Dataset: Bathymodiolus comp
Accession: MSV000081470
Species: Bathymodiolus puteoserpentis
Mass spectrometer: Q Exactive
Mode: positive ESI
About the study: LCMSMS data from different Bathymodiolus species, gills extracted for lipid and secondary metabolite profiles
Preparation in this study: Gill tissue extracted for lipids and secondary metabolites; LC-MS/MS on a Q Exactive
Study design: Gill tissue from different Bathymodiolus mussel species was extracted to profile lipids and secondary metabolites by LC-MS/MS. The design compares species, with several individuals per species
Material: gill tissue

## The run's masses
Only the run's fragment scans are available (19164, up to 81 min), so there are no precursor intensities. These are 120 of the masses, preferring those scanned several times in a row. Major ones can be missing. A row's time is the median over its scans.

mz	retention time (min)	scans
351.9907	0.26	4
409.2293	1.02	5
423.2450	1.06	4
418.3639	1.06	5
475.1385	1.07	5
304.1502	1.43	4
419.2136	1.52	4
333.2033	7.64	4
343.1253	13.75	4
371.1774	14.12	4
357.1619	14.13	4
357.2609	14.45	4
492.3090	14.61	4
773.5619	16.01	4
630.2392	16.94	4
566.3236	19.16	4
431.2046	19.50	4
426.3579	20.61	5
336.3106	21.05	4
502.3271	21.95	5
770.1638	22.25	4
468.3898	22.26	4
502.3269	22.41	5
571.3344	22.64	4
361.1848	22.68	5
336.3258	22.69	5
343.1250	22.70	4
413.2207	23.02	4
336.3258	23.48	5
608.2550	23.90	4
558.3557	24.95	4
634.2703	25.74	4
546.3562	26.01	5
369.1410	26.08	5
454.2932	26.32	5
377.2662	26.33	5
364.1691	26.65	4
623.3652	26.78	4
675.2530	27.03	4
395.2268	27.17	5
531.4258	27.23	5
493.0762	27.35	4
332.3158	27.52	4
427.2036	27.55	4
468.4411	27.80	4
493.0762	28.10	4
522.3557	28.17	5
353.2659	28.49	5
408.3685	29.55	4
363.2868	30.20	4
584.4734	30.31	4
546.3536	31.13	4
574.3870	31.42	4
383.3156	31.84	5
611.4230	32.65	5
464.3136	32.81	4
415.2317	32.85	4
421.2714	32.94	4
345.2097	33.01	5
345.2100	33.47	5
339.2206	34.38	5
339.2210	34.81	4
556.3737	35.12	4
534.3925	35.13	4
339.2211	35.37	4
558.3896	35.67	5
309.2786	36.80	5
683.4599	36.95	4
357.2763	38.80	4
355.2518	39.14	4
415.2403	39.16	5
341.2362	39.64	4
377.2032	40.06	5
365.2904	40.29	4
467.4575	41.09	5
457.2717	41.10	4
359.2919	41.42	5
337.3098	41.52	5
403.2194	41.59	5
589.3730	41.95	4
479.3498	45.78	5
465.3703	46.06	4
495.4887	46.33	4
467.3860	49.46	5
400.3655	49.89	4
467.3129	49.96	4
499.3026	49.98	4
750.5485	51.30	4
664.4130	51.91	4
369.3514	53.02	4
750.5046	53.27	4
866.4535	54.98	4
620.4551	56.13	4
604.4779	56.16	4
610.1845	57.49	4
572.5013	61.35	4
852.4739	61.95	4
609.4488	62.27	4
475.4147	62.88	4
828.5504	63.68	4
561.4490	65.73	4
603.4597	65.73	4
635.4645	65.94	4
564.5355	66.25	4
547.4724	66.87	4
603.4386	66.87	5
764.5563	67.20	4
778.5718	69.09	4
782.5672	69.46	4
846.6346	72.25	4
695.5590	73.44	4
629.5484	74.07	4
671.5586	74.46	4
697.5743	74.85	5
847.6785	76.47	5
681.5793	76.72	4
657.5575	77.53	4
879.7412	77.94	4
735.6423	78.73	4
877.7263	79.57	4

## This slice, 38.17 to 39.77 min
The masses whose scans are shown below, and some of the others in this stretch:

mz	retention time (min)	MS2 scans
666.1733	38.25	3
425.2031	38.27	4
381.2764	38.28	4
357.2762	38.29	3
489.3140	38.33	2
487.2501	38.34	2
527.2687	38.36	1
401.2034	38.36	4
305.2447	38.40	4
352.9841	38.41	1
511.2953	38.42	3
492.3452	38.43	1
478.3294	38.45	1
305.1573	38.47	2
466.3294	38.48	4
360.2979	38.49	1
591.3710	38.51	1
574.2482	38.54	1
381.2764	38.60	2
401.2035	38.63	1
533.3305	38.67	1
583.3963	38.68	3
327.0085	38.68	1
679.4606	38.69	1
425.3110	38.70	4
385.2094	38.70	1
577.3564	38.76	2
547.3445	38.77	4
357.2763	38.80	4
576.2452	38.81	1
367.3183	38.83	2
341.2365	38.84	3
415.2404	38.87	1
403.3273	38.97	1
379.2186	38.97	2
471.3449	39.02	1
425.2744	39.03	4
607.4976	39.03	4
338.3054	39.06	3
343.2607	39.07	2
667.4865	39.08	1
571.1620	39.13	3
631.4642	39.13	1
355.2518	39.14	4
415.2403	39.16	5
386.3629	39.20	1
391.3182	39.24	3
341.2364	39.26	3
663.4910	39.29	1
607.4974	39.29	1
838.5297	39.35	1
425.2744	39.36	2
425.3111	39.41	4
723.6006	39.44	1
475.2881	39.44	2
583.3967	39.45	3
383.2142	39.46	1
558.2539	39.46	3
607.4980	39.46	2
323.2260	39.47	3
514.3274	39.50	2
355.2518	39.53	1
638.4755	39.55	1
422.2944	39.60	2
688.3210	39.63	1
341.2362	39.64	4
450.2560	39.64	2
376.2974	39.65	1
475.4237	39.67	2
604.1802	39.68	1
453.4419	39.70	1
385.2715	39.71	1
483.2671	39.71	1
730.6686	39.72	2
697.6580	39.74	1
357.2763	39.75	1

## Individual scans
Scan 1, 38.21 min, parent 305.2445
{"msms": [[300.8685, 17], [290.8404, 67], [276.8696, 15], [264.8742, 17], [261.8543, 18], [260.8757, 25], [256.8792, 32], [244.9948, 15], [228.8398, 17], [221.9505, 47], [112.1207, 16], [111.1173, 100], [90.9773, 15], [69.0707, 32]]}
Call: Small ions: 111.1173 C8H15+, 69.0707 C5H9+. No confident formula. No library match.

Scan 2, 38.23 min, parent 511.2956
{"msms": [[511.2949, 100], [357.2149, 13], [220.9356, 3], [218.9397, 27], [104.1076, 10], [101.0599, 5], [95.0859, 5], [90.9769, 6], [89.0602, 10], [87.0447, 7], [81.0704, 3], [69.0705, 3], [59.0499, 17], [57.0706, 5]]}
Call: Small ions: 104.1076 C5H14NO+, 101.0599 C5H9O2+, 95.0859 C7H11+, 89.0602 C4H9O2+, 87.0447 C4H7O2+, 81.0704 C6H9+, 69.0705 C5H9+, 59.0499 C3H7O+, 57.0706 C4H9+. No confident formula. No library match.

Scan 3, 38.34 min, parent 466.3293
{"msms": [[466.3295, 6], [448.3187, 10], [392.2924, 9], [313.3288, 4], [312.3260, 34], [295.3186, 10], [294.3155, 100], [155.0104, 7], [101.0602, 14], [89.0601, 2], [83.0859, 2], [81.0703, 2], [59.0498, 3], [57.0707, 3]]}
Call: Likely formula C23H48NO6P ([M+H]+, ion C23H49NO6P+). Likely class: Glycerophospholipids.
Annotated peaks: m/z 101.0602 C5H9O2+; m/z 155.0104 C3H8O5P+; m/z 294.3155 C20H40N+; m/z 312.3260 C20H42NO+; m/z 392.2924 C20H43NO4P+ (loss of C3H6O2); m/z 448.3187 C23H47NO5P+ (loss of H2O); m/z 466.3295 C23H49NO6P+ precursor

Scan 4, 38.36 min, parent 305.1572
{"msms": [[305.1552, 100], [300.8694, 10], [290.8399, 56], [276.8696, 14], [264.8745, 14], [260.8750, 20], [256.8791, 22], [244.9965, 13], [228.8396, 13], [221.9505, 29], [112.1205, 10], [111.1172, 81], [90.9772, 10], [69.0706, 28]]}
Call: Small ions: 111.1172 C8H15+, 69.0706 C5H9+. No confident formula. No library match.

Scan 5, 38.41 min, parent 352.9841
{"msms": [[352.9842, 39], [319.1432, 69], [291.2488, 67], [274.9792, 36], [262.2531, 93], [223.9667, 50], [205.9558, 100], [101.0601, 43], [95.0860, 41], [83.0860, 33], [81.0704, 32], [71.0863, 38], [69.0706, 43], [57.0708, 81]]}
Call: Small ions: 101.0601 C5H9O2+, 95.0860 C7H11+, 83.0860 C6H11+, 81.0704 C6H9+, 71.0863 C5H11+, 69.0706 C5H9+. No confident formula. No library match.

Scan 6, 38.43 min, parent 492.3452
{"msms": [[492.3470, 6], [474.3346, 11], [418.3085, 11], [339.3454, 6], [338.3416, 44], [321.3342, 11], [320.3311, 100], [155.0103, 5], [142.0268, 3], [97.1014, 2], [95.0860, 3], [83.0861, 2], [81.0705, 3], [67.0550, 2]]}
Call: Likely the lipid LPE O-20:2 (C25H50NO6P, [M+H]+).
Annotated peaks: m/z 155.0103 C3H8O5P+; m/z 320.3311 C22H42N+; m/z 338.3416 C22H44NO+; m/z 418.3085 C22H45NO4P+ (loss of C3H6O2); m/z 474.3346 C25H49NO5P+ (loss of H2O); m/z 492.3470 C25H51NO6P+ precursor

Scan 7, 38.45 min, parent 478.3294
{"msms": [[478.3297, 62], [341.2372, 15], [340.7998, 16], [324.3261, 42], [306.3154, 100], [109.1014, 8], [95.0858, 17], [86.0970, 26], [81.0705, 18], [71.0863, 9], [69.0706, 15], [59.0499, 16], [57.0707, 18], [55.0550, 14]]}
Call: Tentatively the lipid LPE O-19:2 (C24H48NO6P, [M+H]+).
Annotated peaks: m/z 55.0550 C4H7+; m/z 57.0707 C4H9+; m/z 59.0499 C3H7O+; m/z 69.0706 C5H9+; m/z 71.0863 C5H11+; m/z 81.0705 C6H9+; m/z 86.0970 C5H12N+; m/z 95.0858 C7H11+; m/z 109.1014 C8H13+; m/z 306.3154 C21H40N+; m/z 324.3261 C21H42NO+; m/z 478.3297 C24H49NO6P+ precursor

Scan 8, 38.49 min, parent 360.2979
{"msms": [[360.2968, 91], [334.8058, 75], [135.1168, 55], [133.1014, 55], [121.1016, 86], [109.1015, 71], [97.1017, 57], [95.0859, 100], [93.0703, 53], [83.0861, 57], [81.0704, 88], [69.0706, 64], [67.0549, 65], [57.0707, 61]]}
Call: Small ions: 135.1168 C10H15+, 133.1014 C10H13+, 121.1016 C9H13+, 109.1015 C8H13+, 97.1017 C7H13+, 95.0859 C7H11+, 93.0703 C7H9+, 83.0861 C6H11+, 81.0704 C6H9+, 69.0706 C5H9+, 67.0549 C5H7+. No confident formula. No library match.

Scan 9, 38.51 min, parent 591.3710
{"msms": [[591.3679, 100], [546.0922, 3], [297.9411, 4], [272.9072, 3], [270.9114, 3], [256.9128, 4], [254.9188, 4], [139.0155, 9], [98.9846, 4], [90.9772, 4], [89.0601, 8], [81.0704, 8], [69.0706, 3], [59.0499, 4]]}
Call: Small ions: 89.0601 C4H9O2+, 81.0704 C6H9+, 69.0706 C5H9+, 59.0499 C3H7O+. No confident formula. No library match.

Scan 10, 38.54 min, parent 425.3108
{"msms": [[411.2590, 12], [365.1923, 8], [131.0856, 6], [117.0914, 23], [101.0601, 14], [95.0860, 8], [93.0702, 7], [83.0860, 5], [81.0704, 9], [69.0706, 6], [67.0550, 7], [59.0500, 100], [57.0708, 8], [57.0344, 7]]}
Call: Likely PPG (7), CC(O)COC(C)COC(C)COC(C)COC(C)COC(C)COC(C)CO or a close isomer (C21H44O8, [M+H]+). Likely class: Organooxygen compounds.
Annotated peaks: m/z 57.0344 C3H5O+; m/z 57.0708 C4H9+; m/z 59.0500 C3H7O+; m/z 67.0550 C5H7+; m/z 69.0706 C5H9+; m/z 81.0704 C6H9+; m/z 83.0860 C6H11+; m/z 93.0702 C7H9+; m/z 95.0860 C7H11+; m/z 101.0601 C5H9O2+; m/z 117.0914 C6H13O2+; m/z 131.0856 C10H11+
Possible structures for C21H44O8 [M+H]+ (probability): PPG (7), CC(O)COC(C)COC(C)COC(C)COC(C)COC(C)COC(C)CO, p=32%; CC(O)COCC(C)OCC(C)OCC(C)OCC(C)OCC(C)OCC(C)O, p=6%; other, p=62%

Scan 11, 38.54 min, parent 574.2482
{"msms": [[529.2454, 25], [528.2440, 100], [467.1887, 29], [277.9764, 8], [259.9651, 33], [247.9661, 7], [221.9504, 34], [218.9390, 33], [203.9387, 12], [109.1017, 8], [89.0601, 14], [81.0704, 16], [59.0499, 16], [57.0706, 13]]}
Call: Precursor loses CH2O2 to 528.2440. Small ions: 109.1017 C8H13+, 89.0601 C4H9O2+, 81.0704 C6H9+, 59.0499 C3H7O+, 57.0706 C4H9+. Candidate ion formulas, none certain: C24H41NNaO13+, score 0.10. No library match.

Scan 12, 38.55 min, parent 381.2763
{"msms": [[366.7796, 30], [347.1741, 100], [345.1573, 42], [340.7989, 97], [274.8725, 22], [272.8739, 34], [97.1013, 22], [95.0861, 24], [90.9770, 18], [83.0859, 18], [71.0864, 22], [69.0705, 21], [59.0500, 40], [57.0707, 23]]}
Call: Small ions: 97.1013 C7H13+, 95.0861 C7H11+, 83.0859 C6H11+, 71.0864 C5H11+, 69.0705 C5H9+, 57.0707 C4H9+. No confident formula. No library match.

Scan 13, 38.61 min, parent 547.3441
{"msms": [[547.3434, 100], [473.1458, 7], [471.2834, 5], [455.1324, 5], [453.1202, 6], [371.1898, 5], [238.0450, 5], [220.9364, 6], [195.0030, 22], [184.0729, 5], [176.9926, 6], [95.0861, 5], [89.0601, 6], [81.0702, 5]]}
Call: Small ions: 95.0861 C7H11+, 89.0601 C4H9O2+, 81.0702 C6H9+. No confident formula. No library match.

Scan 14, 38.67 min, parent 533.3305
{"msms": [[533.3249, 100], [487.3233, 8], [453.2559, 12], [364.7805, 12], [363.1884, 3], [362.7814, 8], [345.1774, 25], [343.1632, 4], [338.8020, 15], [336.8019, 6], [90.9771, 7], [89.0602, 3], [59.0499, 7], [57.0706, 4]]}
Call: Small ions: 89.0602 C4H9O2+, 59.0499 C3H7O+, 57.0706 C4H9+. No confident formula. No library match.

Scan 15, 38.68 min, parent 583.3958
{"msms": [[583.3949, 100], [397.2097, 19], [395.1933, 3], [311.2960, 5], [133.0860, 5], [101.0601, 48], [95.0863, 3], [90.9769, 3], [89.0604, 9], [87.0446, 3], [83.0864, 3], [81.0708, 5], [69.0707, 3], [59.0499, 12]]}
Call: Candidate ion formulas, none certain: C31H55N2O8+, score 0.53. Under C31H55N2O8+: assigned product ions: 311.2960 C20H39O2+, 101.0601 C5H9O2+, 95.0863 C7H11+, 87.0446 C4H7O2+, 83.0864 C6H11+, 81.0708 C6H9+, 69.0707 C5H9+, 59.0499 C3H7O+. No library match.

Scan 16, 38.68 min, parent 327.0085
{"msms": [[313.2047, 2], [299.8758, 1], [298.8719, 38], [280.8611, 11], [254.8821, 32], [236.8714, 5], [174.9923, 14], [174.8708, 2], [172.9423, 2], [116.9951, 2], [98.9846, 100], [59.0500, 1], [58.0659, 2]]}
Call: Tentative composition C9H19Cl3O4P+.

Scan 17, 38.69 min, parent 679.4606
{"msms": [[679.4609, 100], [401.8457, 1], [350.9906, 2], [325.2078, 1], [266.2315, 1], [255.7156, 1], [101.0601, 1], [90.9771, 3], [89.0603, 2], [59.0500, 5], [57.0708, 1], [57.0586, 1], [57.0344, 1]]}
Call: Ion formula C33H68NaO12+; adduct and structure open. This ion alone may not settle the call.

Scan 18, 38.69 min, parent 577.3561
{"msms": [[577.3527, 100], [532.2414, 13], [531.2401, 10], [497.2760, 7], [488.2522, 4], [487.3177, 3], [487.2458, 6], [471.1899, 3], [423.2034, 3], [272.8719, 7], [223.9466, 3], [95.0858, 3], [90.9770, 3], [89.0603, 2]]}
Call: Small ions: 95.0858 C7H11+, 89.0603 C4H9O2+. No confident formula. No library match.

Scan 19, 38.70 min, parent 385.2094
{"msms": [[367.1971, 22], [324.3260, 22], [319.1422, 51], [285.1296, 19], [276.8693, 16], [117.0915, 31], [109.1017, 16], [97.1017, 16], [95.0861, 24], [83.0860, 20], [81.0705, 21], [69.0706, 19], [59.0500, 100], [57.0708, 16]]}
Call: Small ions: 117.0915 C6H13O2+, 109.1017 C8H13+, 97.1017 C7H13+, 95.0861 C7H11+, 83.0860 C6H11+, 81.0705 C6H9+, 69.0706 C5H9+. No confident formula. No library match.

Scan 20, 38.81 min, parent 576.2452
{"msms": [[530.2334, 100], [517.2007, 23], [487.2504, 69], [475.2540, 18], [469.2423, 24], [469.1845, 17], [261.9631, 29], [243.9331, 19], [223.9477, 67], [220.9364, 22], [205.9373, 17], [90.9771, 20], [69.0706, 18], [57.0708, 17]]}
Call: Small ions: 69.0706 C5H9+. No confident formula. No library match.

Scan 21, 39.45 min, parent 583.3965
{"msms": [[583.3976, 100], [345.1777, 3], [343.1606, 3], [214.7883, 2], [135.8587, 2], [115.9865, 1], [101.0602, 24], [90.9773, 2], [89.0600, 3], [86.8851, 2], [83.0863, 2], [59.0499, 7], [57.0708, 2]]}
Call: Small ions: 101.0602 C5H9O2+, 89.0600 C4H9O2+, 83.0863 C6H11+, 59.0499 C3H7O+. No confident formula. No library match.

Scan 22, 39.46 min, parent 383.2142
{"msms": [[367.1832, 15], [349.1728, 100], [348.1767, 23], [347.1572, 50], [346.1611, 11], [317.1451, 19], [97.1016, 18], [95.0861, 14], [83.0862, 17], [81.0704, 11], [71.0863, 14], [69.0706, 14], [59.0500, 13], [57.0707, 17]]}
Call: Small ions: 97.1016 C7H13+, 95.0861 C7H11+, 83.0862 C6H11+, 81.0704 C6H9+, 71.0863 C5H11+, 69.0706 C5H9+. No confident formula. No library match.

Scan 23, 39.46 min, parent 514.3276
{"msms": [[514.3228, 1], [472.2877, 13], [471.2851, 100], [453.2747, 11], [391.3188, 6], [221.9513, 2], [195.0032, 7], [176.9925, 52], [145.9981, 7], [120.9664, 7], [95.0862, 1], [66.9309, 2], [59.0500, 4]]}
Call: Likely the lipid LPE O-20:2 (C25H50NO6P, [M+Na]+).
Annotated peaks: m/z 145.9981 C2H6NNaO3P+; m/z 176.9925 C3H7NaO5P+; m/z 195.0032 C3H9NaO6P+; m/z 391.3188 C23H44NaO3+; m/z 453.2747 C23H43NaO5P+ (loss of C2H7NO); m/z 471.2851 C23H45NaO6P+ (loss of C2H5N); m/z 514.3228 C25H50NNaO6P+ precursor

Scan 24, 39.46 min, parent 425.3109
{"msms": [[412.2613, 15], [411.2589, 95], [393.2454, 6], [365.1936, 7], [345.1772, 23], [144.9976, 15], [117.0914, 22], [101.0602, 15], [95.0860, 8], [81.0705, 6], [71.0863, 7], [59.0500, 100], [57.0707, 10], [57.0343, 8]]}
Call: Likely PPG (7), CC(O)COC(C)COC(C)COC(C)COC(C)COC(C)COC(C)CO or a close isomer (C21H44O8, [M+H]+). Likely class: Organooxygen compounds.
Annotated peaks: m/z 57.0343 C3H5O+; m/z 57.0707 C4H9+; m/z 59.0500 C3H7O+; m/z 71.0863 C5H11+; m/z 81.0705 C6H9+; m/z 95.0860 C7H11+; m/z 101.0602 C5H9O2+; m/z 117.0914 C6H13O2+
Possible structures for C21H44O8 [M+H]+ (probability): PPG (7), CC(O)COC(C)COC(C)COC(C)COC(C)COC(C)COC(C)CO, p=33%; CC(O)COCC(C)OCC(C)OCC(C)OCC(C)OCC(C)OCC(C)O, p=6%; other, p=61%

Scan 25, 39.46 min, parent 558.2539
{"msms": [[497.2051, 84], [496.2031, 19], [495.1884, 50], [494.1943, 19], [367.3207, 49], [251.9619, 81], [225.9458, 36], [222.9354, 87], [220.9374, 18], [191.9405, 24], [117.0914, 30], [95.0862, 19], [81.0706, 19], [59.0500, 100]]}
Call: Small ions: 117.0914 C6H13O2+, 95.0862 C7H11+, 81.0706 C6H9+. No confident formula. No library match.

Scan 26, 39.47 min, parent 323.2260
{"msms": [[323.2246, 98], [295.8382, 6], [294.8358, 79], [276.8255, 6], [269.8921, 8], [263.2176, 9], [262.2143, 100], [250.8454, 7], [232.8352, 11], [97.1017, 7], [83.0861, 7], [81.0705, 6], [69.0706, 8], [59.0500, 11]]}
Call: Small ions: 97.1017 C7H13+, 83.0861 C6H11+, 81.0705 C6H9+, 69.0706 C5H9+. No confident formula. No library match.

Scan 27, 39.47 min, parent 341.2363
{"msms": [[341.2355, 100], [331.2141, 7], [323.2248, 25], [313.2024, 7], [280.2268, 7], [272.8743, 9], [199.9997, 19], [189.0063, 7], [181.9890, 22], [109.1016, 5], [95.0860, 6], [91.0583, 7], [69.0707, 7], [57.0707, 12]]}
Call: Small ions: 109.1016 C8H13+, 95.0860 C7H11+, 69.0707 C5H9+. No confident formula. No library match.

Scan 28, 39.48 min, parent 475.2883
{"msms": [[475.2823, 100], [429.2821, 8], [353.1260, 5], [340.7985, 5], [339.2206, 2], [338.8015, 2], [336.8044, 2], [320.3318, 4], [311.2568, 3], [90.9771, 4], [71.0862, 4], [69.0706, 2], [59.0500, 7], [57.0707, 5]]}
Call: Small ions: 71.0862 C5H11+, 69.0706 C5H9+, 57.0707 C4H9+. No confident formula. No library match.

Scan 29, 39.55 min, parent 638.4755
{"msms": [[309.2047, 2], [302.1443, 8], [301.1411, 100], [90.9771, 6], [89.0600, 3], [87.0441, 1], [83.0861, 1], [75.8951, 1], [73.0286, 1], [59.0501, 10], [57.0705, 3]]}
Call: Candidate ion formulas, none certain: C33H69NO8P+, score 0.60. If right, neutral C33H68NO8P, [M+H]+. Under C33H69NO8P+: fragments: 301.1411 C11H26O7P+, 59.0501 C3H7O+. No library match.

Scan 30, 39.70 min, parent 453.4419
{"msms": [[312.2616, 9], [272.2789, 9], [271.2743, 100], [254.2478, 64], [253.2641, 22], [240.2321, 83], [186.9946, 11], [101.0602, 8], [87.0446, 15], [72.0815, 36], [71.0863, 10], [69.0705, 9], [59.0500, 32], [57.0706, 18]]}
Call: Likely formula C28H56N2O2 ([M+H]+, ion C28H57N2O2+). Likely class: Fatty Acyls.
Annotated peaks: m/z 57.0706 C4H9+; m/z 59.0500 C3H7O+; m/z 69.0705 C5H9+; m/z 71.0863 C5H11+; m/z 72.0815 C4H10N+; m/z 87.0446 C4H7O2+; m/z 101.0602 C5H9O2+; m/z 240.2321 C15H30NO+; m/z 253.2641 C16H33N2+; m/z 254.2478 C16H32NO+; m/z 271.2743 C16H35N2O+
Possible structures for C28H56N2O2 [M+H]+ (probability): CCCCCCCCCCCC(=O)NCCCN(C)C(=O)CCCCCCCCCCC (in silico), p=5%; N-[4-(dodecanoylamino)butyl]dodecanamide, CCCCCCCCCCCC(=O)NCCCCNC(=O)CCCCCCCCCCC, p=5%; other, p=90%

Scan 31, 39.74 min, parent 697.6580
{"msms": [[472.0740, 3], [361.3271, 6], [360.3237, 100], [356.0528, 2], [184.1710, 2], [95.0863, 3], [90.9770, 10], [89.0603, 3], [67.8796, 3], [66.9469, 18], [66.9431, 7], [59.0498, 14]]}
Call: Ion formula C44H86N2NaO2+; adduct and structure open. This ion alone may not settle the call.
Annotated peaks: m/z 59.0498 C3H7O+; m/z 360.3237 C22H43NNaO+

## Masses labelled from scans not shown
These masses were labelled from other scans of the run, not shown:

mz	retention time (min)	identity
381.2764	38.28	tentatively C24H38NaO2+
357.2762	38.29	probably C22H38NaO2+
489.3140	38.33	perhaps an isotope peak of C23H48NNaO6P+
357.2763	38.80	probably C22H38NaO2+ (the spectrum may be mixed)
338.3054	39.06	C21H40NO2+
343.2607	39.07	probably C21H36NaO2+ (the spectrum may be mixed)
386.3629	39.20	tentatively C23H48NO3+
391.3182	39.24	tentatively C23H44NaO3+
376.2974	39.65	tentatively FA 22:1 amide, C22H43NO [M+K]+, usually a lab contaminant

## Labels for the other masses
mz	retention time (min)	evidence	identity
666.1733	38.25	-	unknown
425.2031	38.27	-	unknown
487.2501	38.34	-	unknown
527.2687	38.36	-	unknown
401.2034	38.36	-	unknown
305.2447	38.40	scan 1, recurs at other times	unknown (perhaps background, or a peak's tail)
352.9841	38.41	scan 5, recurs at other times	unknown (perhaps background, or a peak's tail)
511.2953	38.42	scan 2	unknown
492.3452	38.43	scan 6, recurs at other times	likely LPE O-20:2, C25H50NO6P [M+H]+ (perhaps background, or a peak's tail)
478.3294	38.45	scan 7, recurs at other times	tentatively LPE O-19:2, C24H48NO6P [M+H]+ (perhaps background, or a peak's tail)
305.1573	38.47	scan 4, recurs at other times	unknown (perhaps background, or a peak's tail)
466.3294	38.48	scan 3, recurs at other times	probably C23H48NO6P [M+H]+ (perhaps background, or a peak's tail)
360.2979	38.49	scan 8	unknown
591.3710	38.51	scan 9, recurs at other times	unknown (perhaps background, or a peak's tail)
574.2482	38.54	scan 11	unknown
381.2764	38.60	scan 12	unknown
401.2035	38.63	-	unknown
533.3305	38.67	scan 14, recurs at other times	unknown (perhaps background, or a peak's tail)
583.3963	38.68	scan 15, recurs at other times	unknown (perhaps background, or a peak's tail)
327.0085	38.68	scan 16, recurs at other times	tentatively C9H19Cl3O4P+ (perhaps background, or a peak's tail)
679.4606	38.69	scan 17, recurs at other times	probably C33H68NaO12+ (perhaps background, or a peak's tail)
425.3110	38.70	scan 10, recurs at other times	likely PPG (7) or an isomer, C21H44O8 [M+H]+, usually a lab contaminant (perhaps background, or a peak's tail)
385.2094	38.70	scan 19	unknown
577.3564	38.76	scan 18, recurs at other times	unknown (perhaps background, or a peak's tail)
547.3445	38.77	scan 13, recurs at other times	unknown (perhaps background, or a peak's tail)
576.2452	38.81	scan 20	unknown
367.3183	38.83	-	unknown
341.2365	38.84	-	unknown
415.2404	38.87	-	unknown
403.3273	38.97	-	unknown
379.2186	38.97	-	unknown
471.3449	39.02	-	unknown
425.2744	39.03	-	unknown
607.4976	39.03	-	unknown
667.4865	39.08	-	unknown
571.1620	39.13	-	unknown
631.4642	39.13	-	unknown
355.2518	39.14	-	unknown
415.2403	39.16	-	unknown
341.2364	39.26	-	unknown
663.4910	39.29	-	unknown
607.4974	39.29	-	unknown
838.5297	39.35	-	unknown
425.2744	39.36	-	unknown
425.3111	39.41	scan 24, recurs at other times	likely PPG (7) or an isomer, C21H44O8 [M+H]+, usually a lab contaminant (perhaps background, or a peak's tail)
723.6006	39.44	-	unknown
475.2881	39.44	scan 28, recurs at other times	unknown (perhaps background, or a peak's tail)
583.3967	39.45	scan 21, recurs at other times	unknown (perhaps background, or a peak's tail)
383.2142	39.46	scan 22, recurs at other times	unknown (perhaps background, or a peak's tail)
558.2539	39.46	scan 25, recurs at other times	unknown (perhaps background, or a peak's tail)
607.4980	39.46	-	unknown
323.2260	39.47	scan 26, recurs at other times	unknown (perhaps background, or a peak's tail)
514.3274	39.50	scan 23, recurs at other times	likely LPE O-20:2, C25H50NO6P [M+Na]+ (perhaps background, or a peak's tail)
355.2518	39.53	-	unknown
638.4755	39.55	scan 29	unknown
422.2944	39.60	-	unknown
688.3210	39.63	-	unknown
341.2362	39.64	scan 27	unknown
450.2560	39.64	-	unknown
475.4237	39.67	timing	probably [M+Na]+ of the molecule that gives 453.4419 (C28H56N2O2)
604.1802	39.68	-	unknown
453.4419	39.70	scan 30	probably C28H56N2O2 [M+H]+
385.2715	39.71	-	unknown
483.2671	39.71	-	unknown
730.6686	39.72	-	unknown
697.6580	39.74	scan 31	probably C44H86N2NaO2+
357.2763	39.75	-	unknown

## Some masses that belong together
- At 39.70 min, 2 masses probably come from one molecule, C28H56N2O2: 453.4419 [M+H]+ and 475.4237 [M+Na]+.